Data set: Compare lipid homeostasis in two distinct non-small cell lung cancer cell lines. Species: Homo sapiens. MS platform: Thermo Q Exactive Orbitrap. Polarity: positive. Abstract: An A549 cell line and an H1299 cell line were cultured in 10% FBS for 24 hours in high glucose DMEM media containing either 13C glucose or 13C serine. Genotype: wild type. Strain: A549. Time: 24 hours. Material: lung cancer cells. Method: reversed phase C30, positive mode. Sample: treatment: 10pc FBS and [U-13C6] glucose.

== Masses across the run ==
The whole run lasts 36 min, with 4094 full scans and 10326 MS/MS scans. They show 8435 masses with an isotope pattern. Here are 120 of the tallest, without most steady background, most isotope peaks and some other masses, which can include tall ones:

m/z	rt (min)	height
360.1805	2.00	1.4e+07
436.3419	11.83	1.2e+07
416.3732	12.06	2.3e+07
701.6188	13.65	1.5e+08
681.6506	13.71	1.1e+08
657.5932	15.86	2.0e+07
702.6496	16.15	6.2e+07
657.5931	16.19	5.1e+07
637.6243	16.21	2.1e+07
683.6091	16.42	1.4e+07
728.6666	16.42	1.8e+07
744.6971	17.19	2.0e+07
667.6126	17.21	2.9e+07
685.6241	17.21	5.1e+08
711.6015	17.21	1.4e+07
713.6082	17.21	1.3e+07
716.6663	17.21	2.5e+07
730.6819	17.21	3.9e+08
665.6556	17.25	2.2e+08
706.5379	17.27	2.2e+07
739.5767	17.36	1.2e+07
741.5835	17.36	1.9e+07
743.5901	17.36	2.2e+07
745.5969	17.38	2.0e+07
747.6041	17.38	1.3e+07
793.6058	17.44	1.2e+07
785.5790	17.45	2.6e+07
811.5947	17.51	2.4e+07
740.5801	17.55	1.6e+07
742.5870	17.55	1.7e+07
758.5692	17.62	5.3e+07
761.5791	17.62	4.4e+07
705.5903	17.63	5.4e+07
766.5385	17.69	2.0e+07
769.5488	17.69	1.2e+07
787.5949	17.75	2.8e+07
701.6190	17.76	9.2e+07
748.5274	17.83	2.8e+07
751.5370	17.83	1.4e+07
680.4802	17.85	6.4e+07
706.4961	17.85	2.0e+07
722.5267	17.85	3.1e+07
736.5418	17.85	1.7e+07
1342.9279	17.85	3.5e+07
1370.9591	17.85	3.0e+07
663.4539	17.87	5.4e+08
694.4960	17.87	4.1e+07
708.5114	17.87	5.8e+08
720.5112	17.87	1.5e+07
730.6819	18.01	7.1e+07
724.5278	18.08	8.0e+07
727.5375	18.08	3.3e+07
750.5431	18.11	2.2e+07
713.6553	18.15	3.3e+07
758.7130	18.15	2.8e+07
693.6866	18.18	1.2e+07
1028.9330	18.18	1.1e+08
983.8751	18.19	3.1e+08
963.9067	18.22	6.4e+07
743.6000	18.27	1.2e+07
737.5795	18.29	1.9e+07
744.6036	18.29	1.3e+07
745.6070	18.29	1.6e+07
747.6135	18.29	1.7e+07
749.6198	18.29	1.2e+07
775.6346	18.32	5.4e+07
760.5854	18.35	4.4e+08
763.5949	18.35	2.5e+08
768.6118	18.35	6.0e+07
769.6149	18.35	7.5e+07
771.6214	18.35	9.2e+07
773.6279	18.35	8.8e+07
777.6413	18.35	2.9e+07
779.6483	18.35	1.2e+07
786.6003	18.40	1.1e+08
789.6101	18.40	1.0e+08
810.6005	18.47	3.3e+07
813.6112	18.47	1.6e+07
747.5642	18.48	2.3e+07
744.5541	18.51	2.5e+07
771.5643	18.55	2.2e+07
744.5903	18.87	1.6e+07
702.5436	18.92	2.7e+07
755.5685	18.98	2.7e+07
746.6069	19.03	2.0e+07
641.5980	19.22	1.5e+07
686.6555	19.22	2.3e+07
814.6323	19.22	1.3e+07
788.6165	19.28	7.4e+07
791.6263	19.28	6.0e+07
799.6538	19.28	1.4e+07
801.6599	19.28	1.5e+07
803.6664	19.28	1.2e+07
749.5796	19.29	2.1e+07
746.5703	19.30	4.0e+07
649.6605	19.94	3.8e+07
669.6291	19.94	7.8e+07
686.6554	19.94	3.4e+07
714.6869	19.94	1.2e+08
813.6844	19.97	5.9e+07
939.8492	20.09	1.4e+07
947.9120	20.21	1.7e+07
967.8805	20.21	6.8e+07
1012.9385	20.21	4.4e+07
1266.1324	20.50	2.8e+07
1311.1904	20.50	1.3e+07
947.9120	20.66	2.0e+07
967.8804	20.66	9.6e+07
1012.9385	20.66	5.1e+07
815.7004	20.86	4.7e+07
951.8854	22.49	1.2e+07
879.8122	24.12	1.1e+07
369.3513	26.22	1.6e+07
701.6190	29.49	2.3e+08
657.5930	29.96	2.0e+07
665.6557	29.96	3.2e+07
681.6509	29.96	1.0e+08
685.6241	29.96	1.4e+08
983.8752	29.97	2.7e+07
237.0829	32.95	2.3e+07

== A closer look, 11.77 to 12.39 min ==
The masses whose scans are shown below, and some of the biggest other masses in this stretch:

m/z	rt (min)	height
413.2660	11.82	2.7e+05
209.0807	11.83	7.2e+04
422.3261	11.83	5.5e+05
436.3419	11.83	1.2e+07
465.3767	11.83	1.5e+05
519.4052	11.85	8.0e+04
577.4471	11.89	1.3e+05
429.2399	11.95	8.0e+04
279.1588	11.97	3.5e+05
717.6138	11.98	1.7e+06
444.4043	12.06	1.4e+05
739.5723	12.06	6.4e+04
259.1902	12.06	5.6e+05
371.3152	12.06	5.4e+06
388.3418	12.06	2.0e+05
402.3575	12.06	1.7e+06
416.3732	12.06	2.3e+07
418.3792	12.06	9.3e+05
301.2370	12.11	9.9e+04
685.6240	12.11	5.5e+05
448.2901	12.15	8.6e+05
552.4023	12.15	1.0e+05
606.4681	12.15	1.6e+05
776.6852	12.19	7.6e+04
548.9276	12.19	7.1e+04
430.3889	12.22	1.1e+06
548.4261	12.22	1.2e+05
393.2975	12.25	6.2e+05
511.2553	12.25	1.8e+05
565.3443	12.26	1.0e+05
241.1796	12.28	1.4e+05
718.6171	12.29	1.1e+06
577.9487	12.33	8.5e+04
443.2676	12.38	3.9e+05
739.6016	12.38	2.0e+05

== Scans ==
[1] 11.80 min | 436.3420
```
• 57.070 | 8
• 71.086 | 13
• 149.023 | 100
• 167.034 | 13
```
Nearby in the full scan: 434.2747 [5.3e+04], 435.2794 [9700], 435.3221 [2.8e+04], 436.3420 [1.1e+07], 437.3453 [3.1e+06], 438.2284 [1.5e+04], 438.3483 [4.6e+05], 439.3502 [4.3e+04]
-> C26H46NO4+; most likely C26H42O4 as [M+NH4]+. No structure assigned. Estimated probability 0.93. Class: Benzene and substituted derivatives.
Peak formulas, by exact mass:
m/z 57.070 C4H9+
m/z 71.086 C5H11+
m/z 149.023 C8H5O3+
m/z 167.034 C8H7O4+
Structure candidates for C26H42O4 [M+NH4]+, most likely first:
0.11 Dinonyl phthalate, CCCCCCCCCOC(=O)c1ccccc1C(=O)OCCCCCCCCC
0.05 Octyl decyl phthalate, CCCCCCCCCCOC(=O)c1ccccc1C(=O)OCCCCCCCC
0.04 1-O-heptyl 2-O-undecyl benzene-1,2-dicarboxylate, CCCCCCCCCCCOC(=O)c1ccccc1C(=O)OCCCCCCC
0.03 bis(2-ethylheptyl) benzene-1,2-dicarboxylate, CCCCCC(CC)COC(=O)c1ccccc1C(=O)OCC(CC)CCCCC
0.77 none of these

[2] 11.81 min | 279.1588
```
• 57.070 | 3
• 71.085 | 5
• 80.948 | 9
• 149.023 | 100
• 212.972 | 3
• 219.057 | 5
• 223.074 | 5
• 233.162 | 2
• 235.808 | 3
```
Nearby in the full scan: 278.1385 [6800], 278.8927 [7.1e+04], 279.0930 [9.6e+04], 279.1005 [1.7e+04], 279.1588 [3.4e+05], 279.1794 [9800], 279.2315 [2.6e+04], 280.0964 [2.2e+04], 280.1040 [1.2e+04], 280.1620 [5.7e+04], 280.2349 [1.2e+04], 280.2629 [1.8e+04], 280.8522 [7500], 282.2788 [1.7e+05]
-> C16H23O4+; most likely C16H22O4 as [M+H]+. No structure assigned. Estimated probability 0.96.
Peak formulas, by exact mass:
m/z 71.085 C5H11+
m/z 149.023 C8H5O3+

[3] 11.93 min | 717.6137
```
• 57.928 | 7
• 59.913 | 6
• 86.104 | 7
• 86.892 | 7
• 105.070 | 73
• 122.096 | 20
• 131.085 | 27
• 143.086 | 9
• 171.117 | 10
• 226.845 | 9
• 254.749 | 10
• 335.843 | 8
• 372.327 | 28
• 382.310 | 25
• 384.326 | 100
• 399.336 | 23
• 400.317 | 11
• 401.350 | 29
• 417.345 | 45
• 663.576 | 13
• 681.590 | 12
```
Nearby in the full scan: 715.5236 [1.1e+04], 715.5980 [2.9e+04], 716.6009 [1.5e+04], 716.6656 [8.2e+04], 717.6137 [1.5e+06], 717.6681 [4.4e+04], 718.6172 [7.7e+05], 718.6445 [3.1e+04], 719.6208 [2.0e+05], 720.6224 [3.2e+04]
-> Formula candidates: C44H81N2O5+ 0.17. Mass differences fit 2 H2O to 681.590. Low-mass fragments fit 171.117 C13H15+, 143.086 C11H11+, 131.085 C10H11+, 122.096 C8H12N+, 105.070 C8H9+.

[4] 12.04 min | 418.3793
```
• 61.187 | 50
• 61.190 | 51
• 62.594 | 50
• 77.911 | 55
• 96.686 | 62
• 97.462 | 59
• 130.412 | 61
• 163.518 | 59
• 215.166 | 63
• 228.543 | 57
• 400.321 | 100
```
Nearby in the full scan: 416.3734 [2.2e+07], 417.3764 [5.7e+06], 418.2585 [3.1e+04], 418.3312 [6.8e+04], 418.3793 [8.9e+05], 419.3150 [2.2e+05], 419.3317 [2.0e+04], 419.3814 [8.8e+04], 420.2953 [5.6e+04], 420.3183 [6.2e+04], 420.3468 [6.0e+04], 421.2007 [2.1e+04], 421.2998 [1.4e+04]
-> Best ion formula, uncertain: C24H50NO4+. The selected precursor is its M+2 isotope peak.

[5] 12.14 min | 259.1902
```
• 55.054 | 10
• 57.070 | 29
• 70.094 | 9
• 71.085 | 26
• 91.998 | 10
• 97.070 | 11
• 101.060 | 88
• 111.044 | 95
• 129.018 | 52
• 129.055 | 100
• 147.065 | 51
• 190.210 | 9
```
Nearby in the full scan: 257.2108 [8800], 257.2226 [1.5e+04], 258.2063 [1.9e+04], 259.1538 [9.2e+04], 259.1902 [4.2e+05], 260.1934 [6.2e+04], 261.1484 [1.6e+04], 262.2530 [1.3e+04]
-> [M+H]+ of C14H26O4; probably Mono(2-ethylhexyl) adipate, CCCCC(CC)COC(=O)CCCCC(=O)O or a near isomer. Estimated probability 0.81.
Peak formulas, by exact mass:
m/z 55.054 C4H7+
m/z 57.070 C4H9+
m/z 71.085 C5H11+
m/z 101.060 C5H9O2+
m/z 111.044 C6H7O2+
m/z 129.055 C6H9O3+
m/z 147.065 C6H11O4+
Structure candidates for C14H26O4 [M+H]+, most likely first:
0.40 Mono(2-ethylhexyl) adipate, CCCCC(CC)COC(=O)CCCCC(=O)O
0.04 Diisobutyl adipate, CC(C)COC(=O)CCCCC(=O)OCC(C)C
0.56 none of these

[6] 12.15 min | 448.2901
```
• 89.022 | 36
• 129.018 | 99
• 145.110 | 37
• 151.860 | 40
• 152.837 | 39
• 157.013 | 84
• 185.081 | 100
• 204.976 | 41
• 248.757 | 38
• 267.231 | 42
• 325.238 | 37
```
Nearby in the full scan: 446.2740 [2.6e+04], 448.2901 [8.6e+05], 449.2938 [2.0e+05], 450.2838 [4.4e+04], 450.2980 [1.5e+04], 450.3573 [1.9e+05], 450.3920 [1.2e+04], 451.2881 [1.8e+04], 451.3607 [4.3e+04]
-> Best ion formula, uncertain: C22H42NO8+. Estimated probability 0.54.
Peak formulas, by exact mass:
m/z 129.018 C5H5O4+
m/z 157.013 C6H5O5+
m/z 185.081 C9H13O4+
m/z 267.231 C17H31O2+
m/z 325.238 C19H33O4+

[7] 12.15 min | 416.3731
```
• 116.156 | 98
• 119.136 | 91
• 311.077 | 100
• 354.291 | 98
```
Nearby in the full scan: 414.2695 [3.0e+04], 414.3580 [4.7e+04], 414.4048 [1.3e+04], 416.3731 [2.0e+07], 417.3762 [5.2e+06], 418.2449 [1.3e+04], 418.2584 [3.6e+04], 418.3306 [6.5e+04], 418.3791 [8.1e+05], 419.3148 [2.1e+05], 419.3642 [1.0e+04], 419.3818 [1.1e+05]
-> Best ion formula, uncertain: C24H50NO4+. Some main peaks are unassigned, so the spectrum may be mixed.

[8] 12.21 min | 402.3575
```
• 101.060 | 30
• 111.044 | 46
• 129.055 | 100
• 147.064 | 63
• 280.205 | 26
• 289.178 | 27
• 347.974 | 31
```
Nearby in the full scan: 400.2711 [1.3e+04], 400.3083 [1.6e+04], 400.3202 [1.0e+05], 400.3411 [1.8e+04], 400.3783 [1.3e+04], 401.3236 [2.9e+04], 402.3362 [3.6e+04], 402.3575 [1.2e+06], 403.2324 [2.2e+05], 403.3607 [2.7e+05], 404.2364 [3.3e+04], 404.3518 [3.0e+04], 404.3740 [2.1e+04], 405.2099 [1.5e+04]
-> C23H48NO4+; most likely C23H44O4 as [M+NH4]+. No structure assigned. Estimated probability 0.86.
Peak formulas, by exact mass:
m/z 101.060 C5H9O2+
m/z 111.044 C6H7O2+
m/z 129.055 C6H9O3+
m/z 147.064 C6H11O4+

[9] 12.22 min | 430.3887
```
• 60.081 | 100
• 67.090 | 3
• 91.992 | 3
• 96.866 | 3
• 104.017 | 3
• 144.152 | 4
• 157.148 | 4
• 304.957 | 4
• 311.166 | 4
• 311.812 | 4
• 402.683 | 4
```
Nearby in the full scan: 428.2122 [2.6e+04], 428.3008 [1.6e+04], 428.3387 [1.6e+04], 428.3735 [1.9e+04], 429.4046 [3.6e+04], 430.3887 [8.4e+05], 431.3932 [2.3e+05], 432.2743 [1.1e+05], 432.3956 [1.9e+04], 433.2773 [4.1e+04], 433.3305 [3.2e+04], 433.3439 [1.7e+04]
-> Best ion formula, uncertain: C25H52NO4+. Estimated probability 0.71.
Peak formulas, by exact mass:
m/z 60.081 C3H10N+

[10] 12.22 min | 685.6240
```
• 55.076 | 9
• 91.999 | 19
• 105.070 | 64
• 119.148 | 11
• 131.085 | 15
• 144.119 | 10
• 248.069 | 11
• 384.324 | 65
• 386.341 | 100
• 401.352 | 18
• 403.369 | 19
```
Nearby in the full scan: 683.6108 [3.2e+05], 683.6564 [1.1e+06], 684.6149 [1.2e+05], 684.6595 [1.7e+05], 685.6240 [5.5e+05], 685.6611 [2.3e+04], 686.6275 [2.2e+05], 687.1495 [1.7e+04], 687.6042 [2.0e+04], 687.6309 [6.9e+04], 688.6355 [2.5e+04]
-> Best ion formula, uncertain: C44H81N2O3+. Estimated probability 0.67.
Peak formulas, by exact mass:
m/z 105.070 C8H9+
m/z 131.085 C10H11+
m/z 384.324 C26H42NO+
m/z 386.341 C26H44NO+
m/z 401.352 C26H45N2O+
m/z 403.369 C26H47N2O+
Structure candidates for C44H80N2O3 [M+H]+, most likely first:
0.15 CCCCCCCCCCCCCCCCCC(=O)NCc1cccc(CNC(=O)CCCCCCCCCCC(O)CCCCCC)c1
0.04 CCCCCCCCCCCCCCCCCC(=O)NCc1ccc(CNC(=O)CCCCCCCCCCC(O)CCCCCC)cc1 (in silico)
0.81 none of these

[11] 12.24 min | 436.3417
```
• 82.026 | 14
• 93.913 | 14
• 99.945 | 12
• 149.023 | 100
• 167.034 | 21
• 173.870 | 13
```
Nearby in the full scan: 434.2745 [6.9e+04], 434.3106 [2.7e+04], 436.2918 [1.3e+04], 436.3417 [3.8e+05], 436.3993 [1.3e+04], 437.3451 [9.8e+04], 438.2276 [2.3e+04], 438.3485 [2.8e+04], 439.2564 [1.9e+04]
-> Best ion formula, uncertain: C26H46NO4+. Estimated probability 0.80.
Peak formulas, by exact mass:
m/z 149.023 C8H5O3+
m/z 167.034 C8H7O4+
Structure candidates for C26H42O4 [M+NH4]+, most likely first:
0.17 Dinonyl phthalate, CCCCCCCCCOC(=O)c1ccccc1C(=O)OCCCCCCCCC
0.07 2-octadecoxycarbonylbenzoic acid, CCCCCCCCCCCCCCCCCCOC(=O)c1ccccc1C(=O)O
0.05 Octyl decyl phthalate, CCCCCCCCCCOC(=O)c1ccccc1C(=O)OCCCCCCCC
0.04 bis(2-ethylheptyl) benzene-1,2-dicarboxylate, CCCCCC(CC)COC(=O)c1ccccc1C(=O)OCC(CC)CCCCC
0.04 2-(16-methylheptadecan-7-yloxycarbonyl)benzoic acid, CCCCCCC(CCCCCCCCC(C)C)OC(=O)c1ccccc1C(=O)O
0.63 none of these

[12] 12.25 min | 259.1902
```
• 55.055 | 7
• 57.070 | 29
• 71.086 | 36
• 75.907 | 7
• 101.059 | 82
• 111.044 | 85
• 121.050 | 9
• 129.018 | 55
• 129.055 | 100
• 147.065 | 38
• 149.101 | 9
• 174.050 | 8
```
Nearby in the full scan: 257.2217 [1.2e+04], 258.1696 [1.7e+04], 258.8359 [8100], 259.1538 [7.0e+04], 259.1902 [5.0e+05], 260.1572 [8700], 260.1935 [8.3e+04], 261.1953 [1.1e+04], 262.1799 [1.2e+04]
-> [M+H]+ of C14H26O4; probably Mono(2-ethylhexyl) adipate, CCCCC(CC)COC(=O)CCCCC(=O)O or a near isomer. Estimated probability 0.81.
Peak formulas, by exact mass:
m/z 55.055 C4H7+
m/z 57.070 C4H9+
m/z 71.086 C5H11+
m/z 101.059 C5H9O2+
m/z 111.044 C6H7O2+
m/z 121.050 C4H9O4+
m/z 129.055 C6H9O3+
m/z 147.065 C6H11O4+
Structure candidates for C14H26O4 [M+H]+, most likely first:
0.40 Mono(2-ethylhexyl) adipate, CCCCC(CC)COC(=O)CCCCC(=O)O
0.04 Diisobutyl adipate, CC(C)COC(=O)CCCCC(=O)OCC(C)C
0.56 none of these

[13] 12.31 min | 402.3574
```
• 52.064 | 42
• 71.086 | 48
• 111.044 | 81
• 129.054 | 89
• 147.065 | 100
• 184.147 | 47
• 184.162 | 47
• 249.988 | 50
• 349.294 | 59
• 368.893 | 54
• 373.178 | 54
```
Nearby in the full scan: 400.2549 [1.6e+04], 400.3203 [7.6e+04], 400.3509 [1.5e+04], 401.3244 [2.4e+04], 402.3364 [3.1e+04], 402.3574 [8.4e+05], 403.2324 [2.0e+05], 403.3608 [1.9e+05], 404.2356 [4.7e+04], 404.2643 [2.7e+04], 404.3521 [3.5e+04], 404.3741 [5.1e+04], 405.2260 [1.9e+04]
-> Best ion formula, uncertain: C23H48NO4+. Estimated probability 0.65.
Peak formulas, by exact mass:
m/z 71.086 C5H11+
m/z 111.044 C6H7O2+
m/z 129.054 C6H9O3+
m/z 147.065 C6H11O4+

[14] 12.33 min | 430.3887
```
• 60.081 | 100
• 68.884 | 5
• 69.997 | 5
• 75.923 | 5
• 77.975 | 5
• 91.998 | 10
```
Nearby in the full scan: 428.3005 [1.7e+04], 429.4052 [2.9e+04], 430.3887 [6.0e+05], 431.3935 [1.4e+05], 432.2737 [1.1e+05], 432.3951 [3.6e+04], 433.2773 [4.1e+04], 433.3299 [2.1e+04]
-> Best ion formula, uncertain: C25H52NO4+. Estimated probability 0.71.
Peak formulas, by exact mass:
m/z 60.081 C3H10N+
m/z 91.998 CH2NO4+

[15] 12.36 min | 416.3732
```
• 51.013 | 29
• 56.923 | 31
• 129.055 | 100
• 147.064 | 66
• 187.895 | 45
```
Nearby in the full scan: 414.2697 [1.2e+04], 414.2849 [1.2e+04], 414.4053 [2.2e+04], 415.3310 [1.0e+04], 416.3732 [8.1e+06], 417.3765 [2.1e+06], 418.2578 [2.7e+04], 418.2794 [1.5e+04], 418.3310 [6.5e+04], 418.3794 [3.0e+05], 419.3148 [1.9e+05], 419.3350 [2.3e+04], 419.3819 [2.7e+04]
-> Best ion formula, uncertain: C24H50NO4+. Estimated probability 0.88.
Peak formulas, by exact mass:
m/z 129.055 C6H9O3+
m/z 147.064 C6H11O4+
Structure candidates for C24H46O4 [M+NH4]+, most likely first:
0.24 6-(2-methylheptadecan-9-yloxy)-6-oxohexanoic acid, CCCCCCCCC(CCCCCCC(C)C)OC(=O)CCCCC(=O)O
0.08 6-(2-methylheptadecan-8-yloxy)-6-oxohexanoic acid, CCCCCCCCCC(CCCCCC(C)C)OC(=O)CCCCC(=O)O
0.07 6-octadecoxy-6-oxohexanoic acid, CCCCCCCCCCCCCCCCCCOC(=O)CCCCC(=O)O
0.04 bis(2-methyloctan-4-yl) hexanedioate, CCCCC(CC(C)C)OC(=O)CCCCC(=O)OC(CCCC)CC(C)C
0.03 1-O-decyl 6-O-(6-methylheptyl) hexanedioate, CCCCCCCCCCOC(=O)CCCCC(=O)OCCCCCC(C)C
0.54 none of these

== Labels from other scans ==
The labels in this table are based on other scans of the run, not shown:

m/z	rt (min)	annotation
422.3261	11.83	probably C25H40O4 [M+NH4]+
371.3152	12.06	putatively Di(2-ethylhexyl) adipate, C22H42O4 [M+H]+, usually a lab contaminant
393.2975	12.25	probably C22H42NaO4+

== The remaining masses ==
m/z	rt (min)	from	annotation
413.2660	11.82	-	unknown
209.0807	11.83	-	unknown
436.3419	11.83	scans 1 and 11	probably C26H42O4 [M+NH4]+
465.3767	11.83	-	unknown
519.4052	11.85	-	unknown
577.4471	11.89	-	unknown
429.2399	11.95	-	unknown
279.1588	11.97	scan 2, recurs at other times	probably C16H22O4 [M+H]+ (perhaps background, or a peak's tail)
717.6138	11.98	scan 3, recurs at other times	unknown (perhaps background, or a peak's tail)
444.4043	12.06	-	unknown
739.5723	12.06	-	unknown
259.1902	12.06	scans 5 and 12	likely Mono(2-ethylhexyl) adipate or an isomer, C14H26O4 [M+H]+, usually a lab contaminant
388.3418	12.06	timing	probably [M+NH4]+ of the molecule that gives 371.3152 (putatively Di(2-ethylhexyl) adipate), usually a lab contaminant
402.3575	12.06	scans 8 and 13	probably C23H44O4 [M+NH4]+
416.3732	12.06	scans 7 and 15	tentatively C24H50NO4+ (the spectrum may be mixed)
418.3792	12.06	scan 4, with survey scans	probably an isotope peak of 416.3732
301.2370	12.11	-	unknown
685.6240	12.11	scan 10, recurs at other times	tentatively C44H81N2O3+ (perhaps background, or a peak's tail)
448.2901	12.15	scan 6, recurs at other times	tentatively C22H42NO8+ (perhaps background, or a peak's tail)
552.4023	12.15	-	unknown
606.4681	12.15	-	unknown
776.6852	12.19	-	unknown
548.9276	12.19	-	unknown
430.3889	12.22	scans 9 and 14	tentatively C25H52NO4+
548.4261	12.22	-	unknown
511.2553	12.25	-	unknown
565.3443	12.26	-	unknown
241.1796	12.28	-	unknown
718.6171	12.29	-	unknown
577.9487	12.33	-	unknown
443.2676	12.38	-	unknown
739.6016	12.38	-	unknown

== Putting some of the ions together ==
- At 12.06 min, 2 masses probably come from one molecule, putatively Di(2-ethylhexyl) adipate (C22H42O4), usually a lab contaminant: 371.3152 [M+H]+ and 388.3418 [M+NH4]+.